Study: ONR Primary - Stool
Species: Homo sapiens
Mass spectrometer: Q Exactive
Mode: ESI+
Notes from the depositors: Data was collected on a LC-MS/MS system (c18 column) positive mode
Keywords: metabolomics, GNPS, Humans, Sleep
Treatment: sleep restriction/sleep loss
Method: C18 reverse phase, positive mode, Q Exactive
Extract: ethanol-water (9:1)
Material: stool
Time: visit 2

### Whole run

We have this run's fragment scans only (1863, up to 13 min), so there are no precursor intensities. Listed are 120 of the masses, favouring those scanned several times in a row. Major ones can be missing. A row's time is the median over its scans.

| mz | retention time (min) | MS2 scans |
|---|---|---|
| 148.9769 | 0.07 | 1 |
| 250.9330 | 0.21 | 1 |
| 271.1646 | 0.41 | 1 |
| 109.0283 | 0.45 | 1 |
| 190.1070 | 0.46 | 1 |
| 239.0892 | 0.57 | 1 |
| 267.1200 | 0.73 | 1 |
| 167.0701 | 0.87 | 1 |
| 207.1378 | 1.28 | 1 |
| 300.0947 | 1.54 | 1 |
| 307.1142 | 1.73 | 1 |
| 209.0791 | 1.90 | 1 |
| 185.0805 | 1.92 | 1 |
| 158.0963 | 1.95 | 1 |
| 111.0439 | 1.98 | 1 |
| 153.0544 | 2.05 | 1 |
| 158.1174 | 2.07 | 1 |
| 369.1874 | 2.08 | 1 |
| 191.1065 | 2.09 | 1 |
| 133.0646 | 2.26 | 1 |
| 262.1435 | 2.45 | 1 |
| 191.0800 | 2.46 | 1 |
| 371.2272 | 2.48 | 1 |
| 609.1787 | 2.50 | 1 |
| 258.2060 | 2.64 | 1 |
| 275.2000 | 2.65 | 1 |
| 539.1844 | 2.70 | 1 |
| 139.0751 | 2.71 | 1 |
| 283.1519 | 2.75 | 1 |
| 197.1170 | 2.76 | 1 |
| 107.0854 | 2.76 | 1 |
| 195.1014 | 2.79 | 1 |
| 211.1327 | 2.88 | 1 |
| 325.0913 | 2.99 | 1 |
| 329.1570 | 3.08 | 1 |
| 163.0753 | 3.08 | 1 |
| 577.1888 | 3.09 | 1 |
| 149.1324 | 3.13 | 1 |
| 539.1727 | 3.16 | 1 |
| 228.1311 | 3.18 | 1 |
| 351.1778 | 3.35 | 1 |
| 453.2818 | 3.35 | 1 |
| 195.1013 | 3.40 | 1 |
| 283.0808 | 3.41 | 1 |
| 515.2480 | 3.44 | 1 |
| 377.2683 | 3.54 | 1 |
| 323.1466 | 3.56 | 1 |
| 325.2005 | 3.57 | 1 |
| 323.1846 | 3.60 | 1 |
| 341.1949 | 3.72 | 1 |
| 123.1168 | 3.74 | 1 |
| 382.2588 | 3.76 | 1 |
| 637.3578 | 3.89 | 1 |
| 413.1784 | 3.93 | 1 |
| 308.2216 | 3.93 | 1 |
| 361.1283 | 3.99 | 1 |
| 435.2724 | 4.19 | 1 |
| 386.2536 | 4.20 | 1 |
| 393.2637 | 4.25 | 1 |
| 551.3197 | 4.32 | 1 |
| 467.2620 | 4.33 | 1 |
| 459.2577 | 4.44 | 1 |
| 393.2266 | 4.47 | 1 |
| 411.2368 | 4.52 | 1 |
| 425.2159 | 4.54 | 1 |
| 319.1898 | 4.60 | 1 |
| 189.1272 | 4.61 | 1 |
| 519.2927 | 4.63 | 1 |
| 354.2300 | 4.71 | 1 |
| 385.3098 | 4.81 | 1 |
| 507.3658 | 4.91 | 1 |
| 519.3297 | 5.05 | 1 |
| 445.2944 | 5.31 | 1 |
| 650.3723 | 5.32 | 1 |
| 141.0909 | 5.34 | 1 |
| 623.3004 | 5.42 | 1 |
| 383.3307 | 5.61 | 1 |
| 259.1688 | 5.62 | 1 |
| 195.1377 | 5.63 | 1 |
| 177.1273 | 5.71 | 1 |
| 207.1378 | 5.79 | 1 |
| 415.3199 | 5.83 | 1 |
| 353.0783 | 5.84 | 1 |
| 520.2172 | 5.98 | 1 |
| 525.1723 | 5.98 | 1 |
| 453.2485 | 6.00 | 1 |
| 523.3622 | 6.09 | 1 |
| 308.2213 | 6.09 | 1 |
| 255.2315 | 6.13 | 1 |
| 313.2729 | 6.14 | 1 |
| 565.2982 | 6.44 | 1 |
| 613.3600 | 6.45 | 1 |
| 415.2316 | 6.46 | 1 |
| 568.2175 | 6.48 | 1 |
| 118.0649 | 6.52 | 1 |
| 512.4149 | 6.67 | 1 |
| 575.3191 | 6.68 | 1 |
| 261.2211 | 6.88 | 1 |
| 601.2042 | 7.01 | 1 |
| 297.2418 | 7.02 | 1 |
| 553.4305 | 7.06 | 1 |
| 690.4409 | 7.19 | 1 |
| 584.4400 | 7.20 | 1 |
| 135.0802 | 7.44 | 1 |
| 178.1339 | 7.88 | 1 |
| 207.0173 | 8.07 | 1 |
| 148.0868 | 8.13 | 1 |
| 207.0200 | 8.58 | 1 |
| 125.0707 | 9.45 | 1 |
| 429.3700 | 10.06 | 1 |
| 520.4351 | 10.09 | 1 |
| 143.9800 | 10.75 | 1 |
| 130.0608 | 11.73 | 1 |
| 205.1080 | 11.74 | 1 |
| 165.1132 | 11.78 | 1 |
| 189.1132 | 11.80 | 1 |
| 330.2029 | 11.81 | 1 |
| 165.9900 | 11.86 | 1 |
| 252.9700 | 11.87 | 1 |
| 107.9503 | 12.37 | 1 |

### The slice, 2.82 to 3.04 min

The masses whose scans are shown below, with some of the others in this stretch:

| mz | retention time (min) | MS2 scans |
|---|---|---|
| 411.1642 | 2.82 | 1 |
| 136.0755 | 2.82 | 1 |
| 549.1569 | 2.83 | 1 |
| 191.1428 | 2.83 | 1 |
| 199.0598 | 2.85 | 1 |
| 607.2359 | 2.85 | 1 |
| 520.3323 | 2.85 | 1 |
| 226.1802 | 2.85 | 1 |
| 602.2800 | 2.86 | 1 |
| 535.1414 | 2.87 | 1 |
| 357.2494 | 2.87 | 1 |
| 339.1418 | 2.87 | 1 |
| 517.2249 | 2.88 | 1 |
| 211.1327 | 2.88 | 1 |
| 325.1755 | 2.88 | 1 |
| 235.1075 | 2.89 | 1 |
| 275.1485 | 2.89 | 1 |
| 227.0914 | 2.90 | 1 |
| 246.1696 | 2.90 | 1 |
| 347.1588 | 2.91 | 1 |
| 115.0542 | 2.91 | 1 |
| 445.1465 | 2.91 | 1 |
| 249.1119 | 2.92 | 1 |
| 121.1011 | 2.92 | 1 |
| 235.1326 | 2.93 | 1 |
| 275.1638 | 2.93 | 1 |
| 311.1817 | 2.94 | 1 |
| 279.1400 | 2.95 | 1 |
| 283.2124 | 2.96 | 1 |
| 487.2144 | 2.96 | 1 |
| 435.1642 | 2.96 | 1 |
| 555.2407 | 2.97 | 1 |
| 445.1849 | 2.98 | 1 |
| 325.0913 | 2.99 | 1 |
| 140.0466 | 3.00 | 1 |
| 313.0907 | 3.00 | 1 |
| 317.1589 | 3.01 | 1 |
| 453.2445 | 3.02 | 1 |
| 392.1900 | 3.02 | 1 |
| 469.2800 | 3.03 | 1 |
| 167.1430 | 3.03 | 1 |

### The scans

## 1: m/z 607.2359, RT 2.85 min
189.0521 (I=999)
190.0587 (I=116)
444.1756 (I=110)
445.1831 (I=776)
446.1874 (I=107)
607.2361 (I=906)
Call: Likely formula C28H40O13 ([M+Na]+, ion C28H40NaO13+). Estimated probability 0.96. Likely class: Lignan glycosides.
Possible structures for C28H40O13 [M+Na]+ (probability):
  COc1cc(CC(CO)C(CO)Cc2cc(OC)c(OC3OC(CO)C(O)C(O)C3O)c(OC)c2)cc(OC)c1O (0.45)
  COCC(Cc1cc(OC)c(O)c(OC)c1)C(COC1OC(CO)C(O)C(O)C1O)Cc1cc(O)c(O)c(OC)c1 (0.04)
  COc1cc(CC(CO)C(COC2OC(CO)C(O)C(O)C2O)Cc2cc(OC)c(O)c(OC)c2)cc(OC)c1O (0.03)
  none of these (0.48)
Fragment ions:
  m/z 607.2361 C28H40NaO13+ (precursor)
  m/z 445.1831 C22H30NaO8+
  m/z 444.1756 C22H29NaO8+•
  m/z 189.0521 C9H10NaO3+

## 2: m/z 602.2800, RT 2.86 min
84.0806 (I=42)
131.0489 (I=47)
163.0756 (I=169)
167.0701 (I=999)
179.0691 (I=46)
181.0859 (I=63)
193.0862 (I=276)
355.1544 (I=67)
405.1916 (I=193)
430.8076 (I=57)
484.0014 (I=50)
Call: Elutes with scan 1, and together they fit one molecule, C28H40O13, as [M+Na]+ there and [M+NH4]+ here. Tentatively COc1cc(CC(CO)C(COC2OC(CO)C(O)C(O)C2O)Cc2cc(OC)c(O)c(OC)c2)cc(OC)c1O or a related isomer (C28H40O13, [M+NH4]+). Estimated probability 0.51. Likely class: Lignan glycosides.
Possible structures for C28H40O13 [M+NH4]+ (probability):
  COc1cc(CC(CO)C(COC2OC(CO)C(O)C(O)C2O)Cc2cc(OC)c(O)c(OC)c2)cc(OC)c1O (0.23)
  COCC(Cc1cc(OC)c(O)c(OC)c1)C(COC1OC(CO)C(O)C(O)C1O)Cc1cc(O)c(O)c(OC)c1 (0.04)
  COc1cc(CC(CO)C(CO)Cc2cc(OC)c(OC3OC(CO)C(O)C(O)C3O)c(OC)c2)cc(OC)c1O (0.03)
  none of these (0.70)
Fragment ions:
  m/z 405.1916 C22H29O7+
  m/z 193.0862 C11H13O3+
  m/z 181.0859 C10H13O3+
  m/z 167.0701 C9H11O3+
  m/z 163.0756 C10H11O2+
  m/z 131.0489 C9H7O+

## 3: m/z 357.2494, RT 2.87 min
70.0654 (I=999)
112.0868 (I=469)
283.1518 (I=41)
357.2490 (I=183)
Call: Candidate ion formulas, none certain: C17H33N4O4+ 0.77. Top candidate: [M+H]+ of C17H32N4O4. Under C17H33N4O4+: assigned product ions: 112.0868 C5H10N3+, 70.0654 C4H8N+. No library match.

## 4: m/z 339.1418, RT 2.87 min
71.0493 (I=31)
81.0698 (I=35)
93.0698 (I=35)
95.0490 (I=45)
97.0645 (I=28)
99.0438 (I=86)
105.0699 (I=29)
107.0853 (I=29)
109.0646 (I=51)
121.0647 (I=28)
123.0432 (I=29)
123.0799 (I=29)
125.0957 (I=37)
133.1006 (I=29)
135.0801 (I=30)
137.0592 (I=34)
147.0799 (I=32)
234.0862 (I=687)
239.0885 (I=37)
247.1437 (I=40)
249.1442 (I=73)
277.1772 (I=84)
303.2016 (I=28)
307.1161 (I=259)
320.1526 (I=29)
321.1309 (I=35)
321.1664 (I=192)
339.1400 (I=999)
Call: Ion formula probably C15H24NaO7+. Estimated probability 0.75.
Fragment ions:
  m/z 339.1400 C15H24NaO7+ (precursor)
  m/z 321.1309 C15H22NaO6+ loss of H2O
  m/z 307.1161 C14H20NaO6+ loss of CH4O
  m/z 239.0885 C10H16NaO5+
  m/z 234.0862 C11H15NaO4+•
  m/z 147.0799 C10H11O+
  m/z 137.0592 C8H9O2+
  m/z 123.0432 C7H7O2+
  m/z 121.0647 C8H9O+
  m/z 109.0646 C7H9O+
  m/z 107.0853 C8H11+
  m/z 105.0699 C8H9+
  m/z 99.0438 C5H7O2+
  m/z 97.0645 C6H9O+
  m/z 95.0490 C6H7O+
  m/z 93.0698 C7H9+
  m/z 81.0698 C6H9+
  m/z 71.0493 C4H7O+

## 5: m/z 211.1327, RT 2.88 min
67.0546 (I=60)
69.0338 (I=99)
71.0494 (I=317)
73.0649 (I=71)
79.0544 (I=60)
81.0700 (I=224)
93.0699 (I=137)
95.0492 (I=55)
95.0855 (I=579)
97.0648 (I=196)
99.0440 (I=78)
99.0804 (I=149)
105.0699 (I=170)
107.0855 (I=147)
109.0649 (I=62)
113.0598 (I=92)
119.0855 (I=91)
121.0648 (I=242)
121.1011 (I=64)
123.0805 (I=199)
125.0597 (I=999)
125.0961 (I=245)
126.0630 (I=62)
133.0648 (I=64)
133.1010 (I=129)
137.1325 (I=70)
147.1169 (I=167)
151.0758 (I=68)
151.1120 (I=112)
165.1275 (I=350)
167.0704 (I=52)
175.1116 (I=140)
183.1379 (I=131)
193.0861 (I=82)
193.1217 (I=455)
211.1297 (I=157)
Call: Level 3: related to the [M+H-H2O]+ ion of 5-(6-Methyl-6-hydroxyheptyl)furan-2(5H)-one, CC(C)(O)CCCCCC1C=CC(=O)O1, with +O (+15.9949 Da). That gives C12H19O3+. The formula is firmer than the structure.
Fragment ions:
  m/z 193.1217 C12H17O2+ loss of H2O
  m/z 175.1116 C12H15O+ loss of 2 H2O
  m/z 165.1275 C11H17O+ loss of CH2O2
  m/z 151.1120 C10H15O+ loss of C2H4O2
  m/z 151.0758 C9H11O2+ loss of C3H8O
  m/z 147.1169 C11H15+ loss of CH2O2 + H2O
  m/z 133.0648 C9H9O+
  m/z 125.0597 C7H9O2+ loss of C5H10O
  m/z 121.0648 C8H9O+ loss of C4H10O2
  m/z 119.0855 C9H11+ loss of C3H8O3
  m/z 113.0598 C6H9O2+ loss of C6H10O
  m/z 109.0649 C7H9O+
  m/z 107.0855 C8H11+
  m/z 105.0699 C8H9+
  m/z 99.0804 C6H11O+
  m/z 99.0440 C5H7O2+
  m/z 97.0648 C6H9O+
  m/z 95.0855 C7H11+
  m/z 95.0492 C6H7O+
  m/z 93.0699 C7H9+
  m/z 81.0700 C6H9+
  m/z 79.0544 C6H7+
  m/z 73.0649 C4H9O+
  m/z 71.0494 C4H7O+
  m/z 67.0546 C5H7+

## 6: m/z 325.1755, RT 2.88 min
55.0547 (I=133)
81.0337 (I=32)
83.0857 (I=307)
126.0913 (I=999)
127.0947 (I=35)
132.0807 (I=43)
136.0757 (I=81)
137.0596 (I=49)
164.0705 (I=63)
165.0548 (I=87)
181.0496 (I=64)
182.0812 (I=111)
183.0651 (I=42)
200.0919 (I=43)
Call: Ion formula probably C16H25N2O5+. Estimated probability 0.58.
Fragment ions:
  m/z 200.0919 C9H14NO4+
  m/z 183.0651 C9H11O4+
  m/z 182.0812 C9H12NO3+
  m/z 181.0496 C9H9O4+
  m/z 165.0548 C9H9O3+
  m/z 164.0705 C9H10NO2+
  m/z 137.0596 C8H9O2+
  m/z 136.0757 C8H10NO+
  m/z 132.0807 C9H10N+
  m/z 126.0913 C7H12NO+
  m/z 83.0857 C6H11+
  m/z 55.0547 C4H7+

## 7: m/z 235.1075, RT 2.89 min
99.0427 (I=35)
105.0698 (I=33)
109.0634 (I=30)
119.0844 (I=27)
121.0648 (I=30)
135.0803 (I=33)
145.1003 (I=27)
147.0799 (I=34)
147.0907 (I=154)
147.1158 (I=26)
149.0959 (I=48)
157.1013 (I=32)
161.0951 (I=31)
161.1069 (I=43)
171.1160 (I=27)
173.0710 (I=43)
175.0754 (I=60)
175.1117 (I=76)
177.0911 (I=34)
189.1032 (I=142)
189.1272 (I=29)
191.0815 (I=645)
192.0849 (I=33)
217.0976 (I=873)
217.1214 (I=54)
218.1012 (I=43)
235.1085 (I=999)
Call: Tentatively 4-(2-hydroxyethyl)-6,7-dimethyl-1H-quinoxaline-2,3-dione, Cc1cc2[nH]c(=O)c(=O)n(CCO)c2cc1C (C12H14N2O3, [M+H]+). Estimated probability 0.53.
Possible structures for C12H14N2O3 [M+H]+ (probability):
  4-(2-hydroxyethyl)-6,7-dimethyl-1H-quinoxaline-2,3-dione, Cc1cc2[nH]c(=O)c(=O)n(CCO)c2cc1C (0.53)
  none of these (0.47)
Fragment ions:
  m/z 235.1085 C12H15N2O3+ (precursor)
  m/z 217.0976 C12H13N2O2+ loss of H2O
  m/z 191.0815 C10H11N2O2+ loss of C2H4O
  m/z 189.1032 C11H13N2O+ loss of CH2O2
  m/z 175.0754 C11H11O2+ loss of CH4N2O
  m/z 173.0710 C10H9N2O+ loss of C2H6O2
  m/z 161.1069 C10H13N2+ loss of C2H2O3
  m/z 147.0907 C9H11N2+ loss of C3H4O3

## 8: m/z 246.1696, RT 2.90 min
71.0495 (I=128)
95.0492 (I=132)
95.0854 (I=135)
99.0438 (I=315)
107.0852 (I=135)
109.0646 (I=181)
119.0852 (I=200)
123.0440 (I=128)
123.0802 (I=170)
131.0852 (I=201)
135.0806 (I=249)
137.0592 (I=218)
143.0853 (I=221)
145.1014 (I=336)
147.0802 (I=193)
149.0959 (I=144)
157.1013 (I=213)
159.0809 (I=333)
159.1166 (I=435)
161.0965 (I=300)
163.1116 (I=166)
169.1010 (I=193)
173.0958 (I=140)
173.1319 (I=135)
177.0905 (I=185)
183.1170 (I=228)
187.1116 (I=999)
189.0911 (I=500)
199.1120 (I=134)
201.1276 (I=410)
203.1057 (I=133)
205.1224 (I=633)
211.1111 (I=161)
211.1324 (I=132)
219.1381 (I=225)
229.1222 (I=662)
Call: Likely formula C12H20O4 ([M+NH4]+, ion C12H24NO4+). Some main peaks are unassigned, so the spectrum may be mixed.

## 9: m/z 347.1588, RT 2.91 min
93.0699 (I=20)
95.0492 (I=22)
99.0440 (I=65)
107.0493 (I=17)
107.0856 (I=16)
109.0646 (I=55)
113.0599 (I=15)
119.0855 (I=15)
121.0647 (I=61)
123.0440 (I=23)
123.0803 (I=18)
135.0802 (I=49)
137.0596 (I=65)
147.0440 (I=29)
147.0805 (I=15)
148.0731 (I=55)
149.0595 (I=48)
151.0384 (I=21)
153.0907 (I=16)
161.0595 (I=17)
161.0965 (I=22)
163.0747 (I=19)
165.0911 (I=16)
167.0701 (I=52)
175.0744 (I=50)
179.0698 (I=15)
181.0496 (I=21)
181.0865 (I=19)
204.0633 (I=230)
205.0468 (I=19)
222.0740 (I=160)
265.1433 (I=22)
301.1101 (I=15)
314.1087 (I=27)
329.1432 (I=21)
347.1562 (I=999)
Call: Likely formula C16H24N2O5 ([M+Na]+, ion C16H24N2NaO5+). A better scan would help confirm this. Estimated probability 0.72.
Fragment ions:
  m/z 347.1562 C16H24N2NaO5+ (precursor)
  m/z 265.1433 C15H21O4+ loss of CH3N2NaO
  m/z 222.0740 C9H13NNaO4+
  m/z 205.0468 C9H10NaO4+
  m/z 204.0633 C9H11NNaO3+
  m/z 181.0865 C10H13O3+
  m/z 181.0496 C9H9O4+
  m/z 179.0698 C10H11O3+
  m/z 175.0744 C11H11O2+
  m/z 167.0701 C9H11O3+
  m/z 165.0911 C10H13O2+
  m/z 163.0747 C10H11O2+
  m/z 161.0965 C11H13O+
  m/z 161.0595 C10H9O2+
  m/z 153.0907 C9H13O2+
  m/z 151.0384 C8H7O3+
  m/z 149.0595 C9H9O2+
  m/z 148.0731 C7H11NNaO+
  m/z 147.0805 C10H11O+
  m/z 147.0440 C9H7O2+
  m/z 137.0596 C8H9O2+
  m/z 123.0440 C7H7O2+
  m/z 121.0647 C8H9O+
  m/z 119.0855 C9H11+
  m/z 113.0599 C6H9O2+
  m/z 109.0646 C7H9O+
  m/z 107.0856 C8H11+
  m/z 107.0493 C7H7O+
  m/z 99.0440 C5H7O2+
  m/z 95.0492 C6H7O+
  m/z 93.0699 C7H9+

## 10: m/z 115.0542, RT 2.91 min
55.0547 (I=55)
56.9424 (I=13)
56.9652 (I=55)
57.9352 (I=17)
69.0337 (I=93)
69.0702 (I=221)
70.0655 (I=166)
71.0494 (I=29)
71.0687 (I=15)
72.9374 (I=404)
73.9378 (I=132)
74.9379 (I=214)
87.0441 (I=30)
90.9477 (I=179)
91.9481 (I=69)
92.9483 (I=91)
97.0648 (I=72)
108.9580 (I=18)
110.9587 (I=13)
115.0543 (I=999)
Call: Formula: undetermined. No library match.

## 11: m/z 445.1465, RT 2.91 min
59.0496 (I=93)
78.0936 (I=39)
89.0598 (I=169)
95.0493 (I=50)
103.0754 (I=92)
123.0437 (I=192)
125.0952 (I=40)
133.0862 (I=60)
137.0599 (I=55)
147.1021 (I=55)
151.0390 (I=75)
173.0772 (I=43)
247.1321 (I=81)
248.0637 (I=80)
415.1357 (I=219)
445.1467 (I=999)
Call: Likely formula C21H26O9 ([M+Na]+, ion C21H26NaO9+). Estimated probability 0.86.
Fragment ions:
  m/z 445.1467 C21H26NaO9+ (precursor)
  m/z 415.1357 C20H24NaO8+ loss of CH2O
  m/z 247.1321 C15H19O3+
  m/z 151.0390 C8H7O3+
  m/z 147.1021 C7H15O3+
  m/z 137.0599 C8H9O2+
  m/z 123.0437 C7H7O2+
  m/z 103.0754 C5H11O2+
  m/z 95.0493 C6H7O+
  m/z 89.0598 C4H9O2+
  m/z 59.0496 C3H7O+

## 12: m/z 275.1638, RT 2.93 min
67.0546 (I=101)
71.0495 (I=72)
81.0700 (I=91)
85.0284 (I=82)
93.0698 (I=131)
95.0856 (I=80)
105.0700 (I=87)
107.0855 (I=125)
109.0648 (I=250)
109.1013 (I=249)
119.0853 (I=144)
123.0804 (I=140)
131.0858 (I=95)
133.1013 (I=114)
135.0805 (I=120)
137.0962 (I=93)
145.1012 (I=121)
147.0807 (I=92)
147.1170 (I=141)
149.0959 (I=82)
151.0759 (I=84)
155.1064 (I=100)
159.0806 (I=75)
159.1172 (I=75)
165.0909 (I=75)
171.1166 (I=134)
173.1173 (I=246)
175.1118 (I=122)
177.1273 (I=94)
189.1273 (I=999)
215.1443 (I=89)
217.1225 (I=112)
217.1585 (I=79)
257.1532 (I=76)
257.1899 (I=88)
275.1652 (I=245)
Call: Composition C17H23O3+; not identified further. Estimated probability 1.00.
Fragment ions:
  m/z 275.1652 C17H23O3+ (precursor)
  m/z 257.1532 C17H21O2+ loss of H2O
  m/z 217.1585 C15H21O+ loss of C2H2O2
  m/z 217.1225 C14H17O2+ loss of C3H6O
  m/z 189.1273 C13H17O+ loss of C4H6O2
  m/z 177.1273 C12H17O+ loss of C5H6O2
  m/z 175.1118 C12H15O+
  m/z 173.1173 C9H17O3+
  m/z 171.1166 C13H15+
  m/z 165.0909 C10H13O2+
  m/z 159.1172 C12H15+
  m/z 159.0806 C11H11O+
  m/z 155.1064 C9H15O2+
  m/z 151.0759 C9H11O2+
  m/z 149.0959 C10H13O+
  m/z 147.1170 C11H15+
  m/z 147.0807 C10H11O+
  m/z 145.1012 C11H13+
  m/z 137.0962 C9H13O+
  m/z 131.0858 C10H11+
  m/z 119.0853 C9H11+
  m/z 109.1013 C8H13+
  m/z 109.0648 C7H9O+
  m/z 107.0855 C8H11+
  m/z 105.0700 C8H9+
  m/z 95.0856 C7H11+
  m/z 93.0698 C7H9+
  m/z 85.0284 C4H5O2+
  m/z 81.0700 C6H9+
  m/z 71.0495 C4H7O+
  m/z 67.0546 C5H7+

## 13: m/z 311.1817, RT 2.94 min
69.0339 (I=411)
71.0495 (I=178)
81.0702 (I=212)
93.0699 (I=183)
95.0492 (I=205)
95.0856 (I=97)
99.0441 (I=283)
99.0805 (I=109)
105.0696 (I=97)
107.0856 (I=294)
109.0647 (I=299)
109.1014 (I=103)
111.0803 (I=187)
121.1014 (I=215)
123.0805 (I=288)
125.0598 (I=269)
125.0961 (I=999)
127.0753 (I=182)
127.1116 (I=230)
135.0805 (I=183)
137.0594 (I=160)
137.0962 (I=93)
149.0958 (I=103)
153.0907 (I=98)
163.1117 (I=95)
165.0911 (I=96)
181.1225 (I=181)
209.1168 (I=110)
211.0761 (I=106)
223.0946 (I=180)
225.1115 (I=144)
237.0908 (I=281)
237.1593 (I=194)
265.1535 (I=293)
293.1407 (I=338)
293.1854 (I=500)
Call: By mass alone: 127.1116 C8H15O+, 127.0753 C7H11O2+, 111.0803 C7H11O+, 109.1014 C8H13+, 109.0647 C7H9O+, 107.0856 C8H11+, 105.0696 C8H9+, 99.0805 C6H11O+, 99.0441 C5H7O2+, 95.0856 C7H11+, 95.0492 C6H7O+, 93.0699 C7H9+, 81.0702 C6H9+, 71.0495 C4H7O+, 69.0339 C4H5O+. Formula: undetermined. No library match.

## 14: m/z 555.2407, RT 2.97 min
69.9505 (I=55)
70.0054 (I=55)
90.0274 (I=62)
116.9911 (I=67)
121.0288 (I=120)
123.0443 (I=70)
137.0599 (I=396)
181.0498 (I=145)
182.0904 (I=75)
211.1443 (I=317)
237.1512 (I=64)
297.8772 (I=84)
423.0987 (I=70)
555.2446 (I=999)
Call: By mass alone: 137.0599 C8H9O2+, 123.0443 C7H7O2+. Formula: undetermined. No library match.

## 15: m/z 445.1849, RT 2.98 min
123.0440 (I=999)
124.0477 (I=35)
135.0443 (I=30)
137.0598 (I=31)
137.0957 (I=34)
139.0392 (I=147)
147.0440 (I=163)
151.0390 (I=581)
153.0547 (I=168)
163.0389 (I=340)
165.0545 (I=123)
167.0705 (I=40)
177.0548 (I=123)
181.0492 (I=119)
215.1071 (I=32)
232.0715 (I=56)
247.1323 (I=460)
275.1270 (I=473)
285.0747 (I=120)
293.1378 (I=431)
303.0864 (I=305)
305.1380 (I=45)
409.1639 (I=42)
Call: Likely formula C24H28O8 ([M+H]+, ion C24H29O8+). Estimated probability 0.72. Likely class: Flavonoids.
Fragment ions:
  m/z 409.1639 C24H25O6+ loss of 2 H2O
  m/z 305.1380 C17H21O5+
  m/z 303.0864 C16H15O6+
  m/z 293.1378 C16H21O5+
  m/z 285.0747 C16H13O5+
  m/z 275.1270 C16H19O4+
  m/z 247.1323 C15H19O3+
  m/z 181.0492 C9H9O4+
  m/z 177.0548 C10H9O3+
  m/z 165.0545 C9H9O3+
  m/z 163.0389 C9H7O3+
  m/z 153.0547 C8H9O3+
  m/z 151.0390 C8H7O3+
  m/z 147.0440 C9H7O2+
  m/z 139.0392 C7H7O3+
  m/z 123.0440 C7H7O2+

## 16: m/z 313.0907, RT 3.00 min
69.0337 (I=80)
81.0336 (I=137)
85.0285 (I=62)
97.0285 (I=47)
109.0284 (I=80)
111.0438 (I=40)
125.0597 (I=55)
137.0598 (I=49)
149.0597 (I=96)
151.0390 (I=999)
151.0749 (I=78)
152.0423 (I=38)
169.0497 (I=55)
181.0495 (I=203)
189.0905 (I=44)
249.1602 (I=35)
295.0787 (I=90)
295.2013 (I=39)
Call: Composition C14H17O8+; not identified further. Estimated probability 0.98.
Fragment ions:
  m/z 189.0905 C12H13O2+
  m/z 181.0495 C9H9O4+
  m/z 169.0497 C8H9O4+
  m/z 151.0749 C9H11O2+
  m/z 151.0390 C8H7O3+
  m/z 149.0597 C9H9O2+
  m/z 137.0598 C8H9O2+
  m/z 125.0597 C7H9O2+
  m/z 109.0284 C6H5O2+
  m/z 97.0285 C5H5O2+
  m/z 85.0285 C4H5O2+
  m/z 81.0336 C5H5O+
  m/z 69.0337 C4H5O+

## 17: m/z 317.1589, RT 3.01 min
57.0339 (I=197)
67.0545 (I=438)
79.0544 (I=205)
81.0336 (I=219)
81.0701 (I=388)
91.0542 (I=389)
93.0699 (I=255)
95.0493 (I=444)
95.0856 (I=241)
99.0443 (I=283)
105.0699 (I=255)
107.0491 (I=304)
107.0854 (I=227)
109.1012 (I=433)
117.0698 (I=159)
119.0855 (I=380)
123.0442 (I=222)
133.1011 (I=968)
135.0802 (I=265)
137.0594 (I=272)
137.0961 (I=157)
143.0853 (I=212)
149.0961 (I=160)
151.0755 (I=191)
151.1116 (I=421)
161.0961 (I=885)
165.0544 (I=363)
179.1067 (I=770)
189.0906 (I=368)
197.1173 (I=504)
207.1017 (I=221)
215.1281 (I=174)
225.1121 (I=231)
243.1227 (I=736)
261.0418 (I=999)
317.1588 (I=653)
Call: Ion formula probably C15H25O7+. Estimated probability 0.63.
Fragment ions:
  m/z 317.1588 C15H25O7+ (precursor)
  m/z 243.1227 C12H19O5+ loss of C3H6O2
  m/z 225.1121 C12H17O4+ loss of C3H8O3
  m/z 215.1281 C11H19O4+
  m/z 207.1017 C12H15O3+
  m/z 197.1173 C11H17O3+
  m/z 189.0906 C12H13O2+
  m/z 179.1067 C11H15O2+
  m/z 165.0544 C9H9O3+
  m/z 161.0961 C11H13O+
  m/z 151.1116 C10H15O+
  m/z 151.0755 C9H11O2+
  m/z 149.0961 C10H13O+
  m/z 143.0853 C11H11+
  m/z 137.0961 C9H13O+
  m/z 137.0594 C8H9O2+
  m/z 123.0442 C7H7O2+
  m/z 119.0855 C9H11+
  m/z 117.0698 C9H9+
  m/z 109.1012 C8H13+
  m/z 107.0854 C8H11+
  m/z 107.0491 C7H7O+
  m/z 105.0699 C8H9+
  m/z 99.0443 C5H7O2+
  m/z 95.0856 C7H11+
  m/z 95.0493 C6H7O+
  m/z 93.0699 C7H9+
  m/z 91.0542 C7H7+
  m/z 81.0701 C6H9+
  m/z 81.0336 C5H5O+
  m/z 79.0544 C6H7+
  m/z 67.0545 C5H7+
  m/z 57.0339 C3H5O+

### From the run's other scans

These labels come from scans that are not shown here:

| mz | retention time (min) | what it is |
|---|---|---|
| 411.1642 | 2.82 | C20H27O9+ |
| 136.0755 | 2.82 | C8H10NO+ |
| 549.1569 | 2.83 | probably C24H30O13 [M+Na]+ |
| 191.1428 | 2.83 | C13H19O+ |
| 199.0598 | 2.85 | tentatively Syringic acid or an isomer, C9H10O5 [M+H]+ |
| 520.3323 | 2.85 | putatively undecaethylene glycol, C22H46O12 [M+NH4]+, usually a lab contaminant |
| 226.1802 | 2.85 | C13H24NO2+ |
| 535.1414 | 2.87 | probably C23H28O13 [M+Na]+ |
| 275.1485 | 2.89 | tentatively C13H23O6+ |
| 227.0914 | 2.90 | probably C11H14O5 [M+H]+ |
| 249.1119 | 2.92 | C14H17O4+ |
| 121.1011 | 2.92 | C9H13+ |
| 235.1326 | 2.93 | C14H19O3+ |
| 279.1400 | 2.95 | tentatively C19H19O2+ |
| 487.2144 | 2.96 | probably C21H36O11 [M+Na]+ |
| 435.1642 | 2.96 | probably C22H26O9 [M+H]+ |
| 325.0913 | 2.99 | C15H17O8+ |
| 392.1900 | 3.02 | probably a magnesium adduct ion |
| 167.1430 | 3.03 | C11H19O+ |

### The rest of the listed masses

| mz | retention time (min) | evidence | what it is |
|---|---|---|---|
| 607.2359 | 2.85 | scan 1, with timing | probably [M+Na]+ of the molecule that gives 602.2800 (C28H40O13) |
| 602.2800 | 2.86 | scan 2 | tentatively COc1cc(CC(CO)C(COC2OC(CO)C(O)C(O)C2O)Cc2cc(OC)c(O)c(OC)c2)cc(OC)c1O or an isomer, C28H40O13 [M+NH4]+ |
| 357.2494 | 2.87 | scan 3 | unknown |
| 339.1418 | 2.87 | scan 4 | tentatively C15H24NaO7+ |
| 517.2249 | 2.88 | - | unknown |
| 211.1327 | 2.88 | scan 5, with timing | probably [M+H-H2O]+ of the molecule that gives 246.1696 (C12H20O4) |
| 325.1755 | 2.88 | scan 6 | tentatively C16H25N2O5+ |
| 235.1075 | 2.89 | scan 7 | tentatively 4-(2-hydroxyethyl)-6,7-dimethyl-1H-quinoxaline-2,3-dione, C12H14N2O3 [M+H]+ |
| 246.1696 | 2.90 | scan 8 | probably C12H20O4 [M+NH4]+ (the spectrum may be mixed) |
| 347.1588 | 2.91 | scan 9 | probably C16H24N2O5 [M+Na]+ |
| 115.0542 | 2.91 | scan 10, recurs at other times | unknown (perhaps background, or a peak's tail) |
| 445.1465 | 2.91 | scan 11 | probably C21H26O9 [M+Na]+ |
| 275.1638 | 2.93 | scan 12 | C17H23O3+ |
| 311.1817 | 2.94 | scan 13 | unknown |
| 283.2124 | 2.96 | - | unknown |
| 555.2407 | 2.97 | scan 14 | unknown |
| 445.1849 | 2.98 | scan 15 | probably C24H28O8 [M+H]+ |
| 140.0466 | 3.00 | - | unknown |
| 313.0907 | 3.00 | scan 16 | C14H17O8+ |
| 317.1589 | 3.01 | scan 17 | tentatively C15H25O7+ |
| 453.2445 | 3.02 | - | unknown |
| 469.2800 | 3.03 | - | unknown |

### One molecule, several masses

- At 2.86 min, 2 masses probably come from one molecule, tentatively COc1cc(CC(CO)C(COC2OC(CO)C(O)C(O)C2O)Cc2cc(OC)c(O)c(OC)c2)cc(OC)c1O or an isomer (C28H40O13): 602.2800 [M+NH4]+ and 607.2359 [M+Na]+.
- At 2.90 min, 2 masses probably come from one molecule, C12H20O4: 246.1696 [M+NH4]+ and 211.1327 [M+H-H2O]+.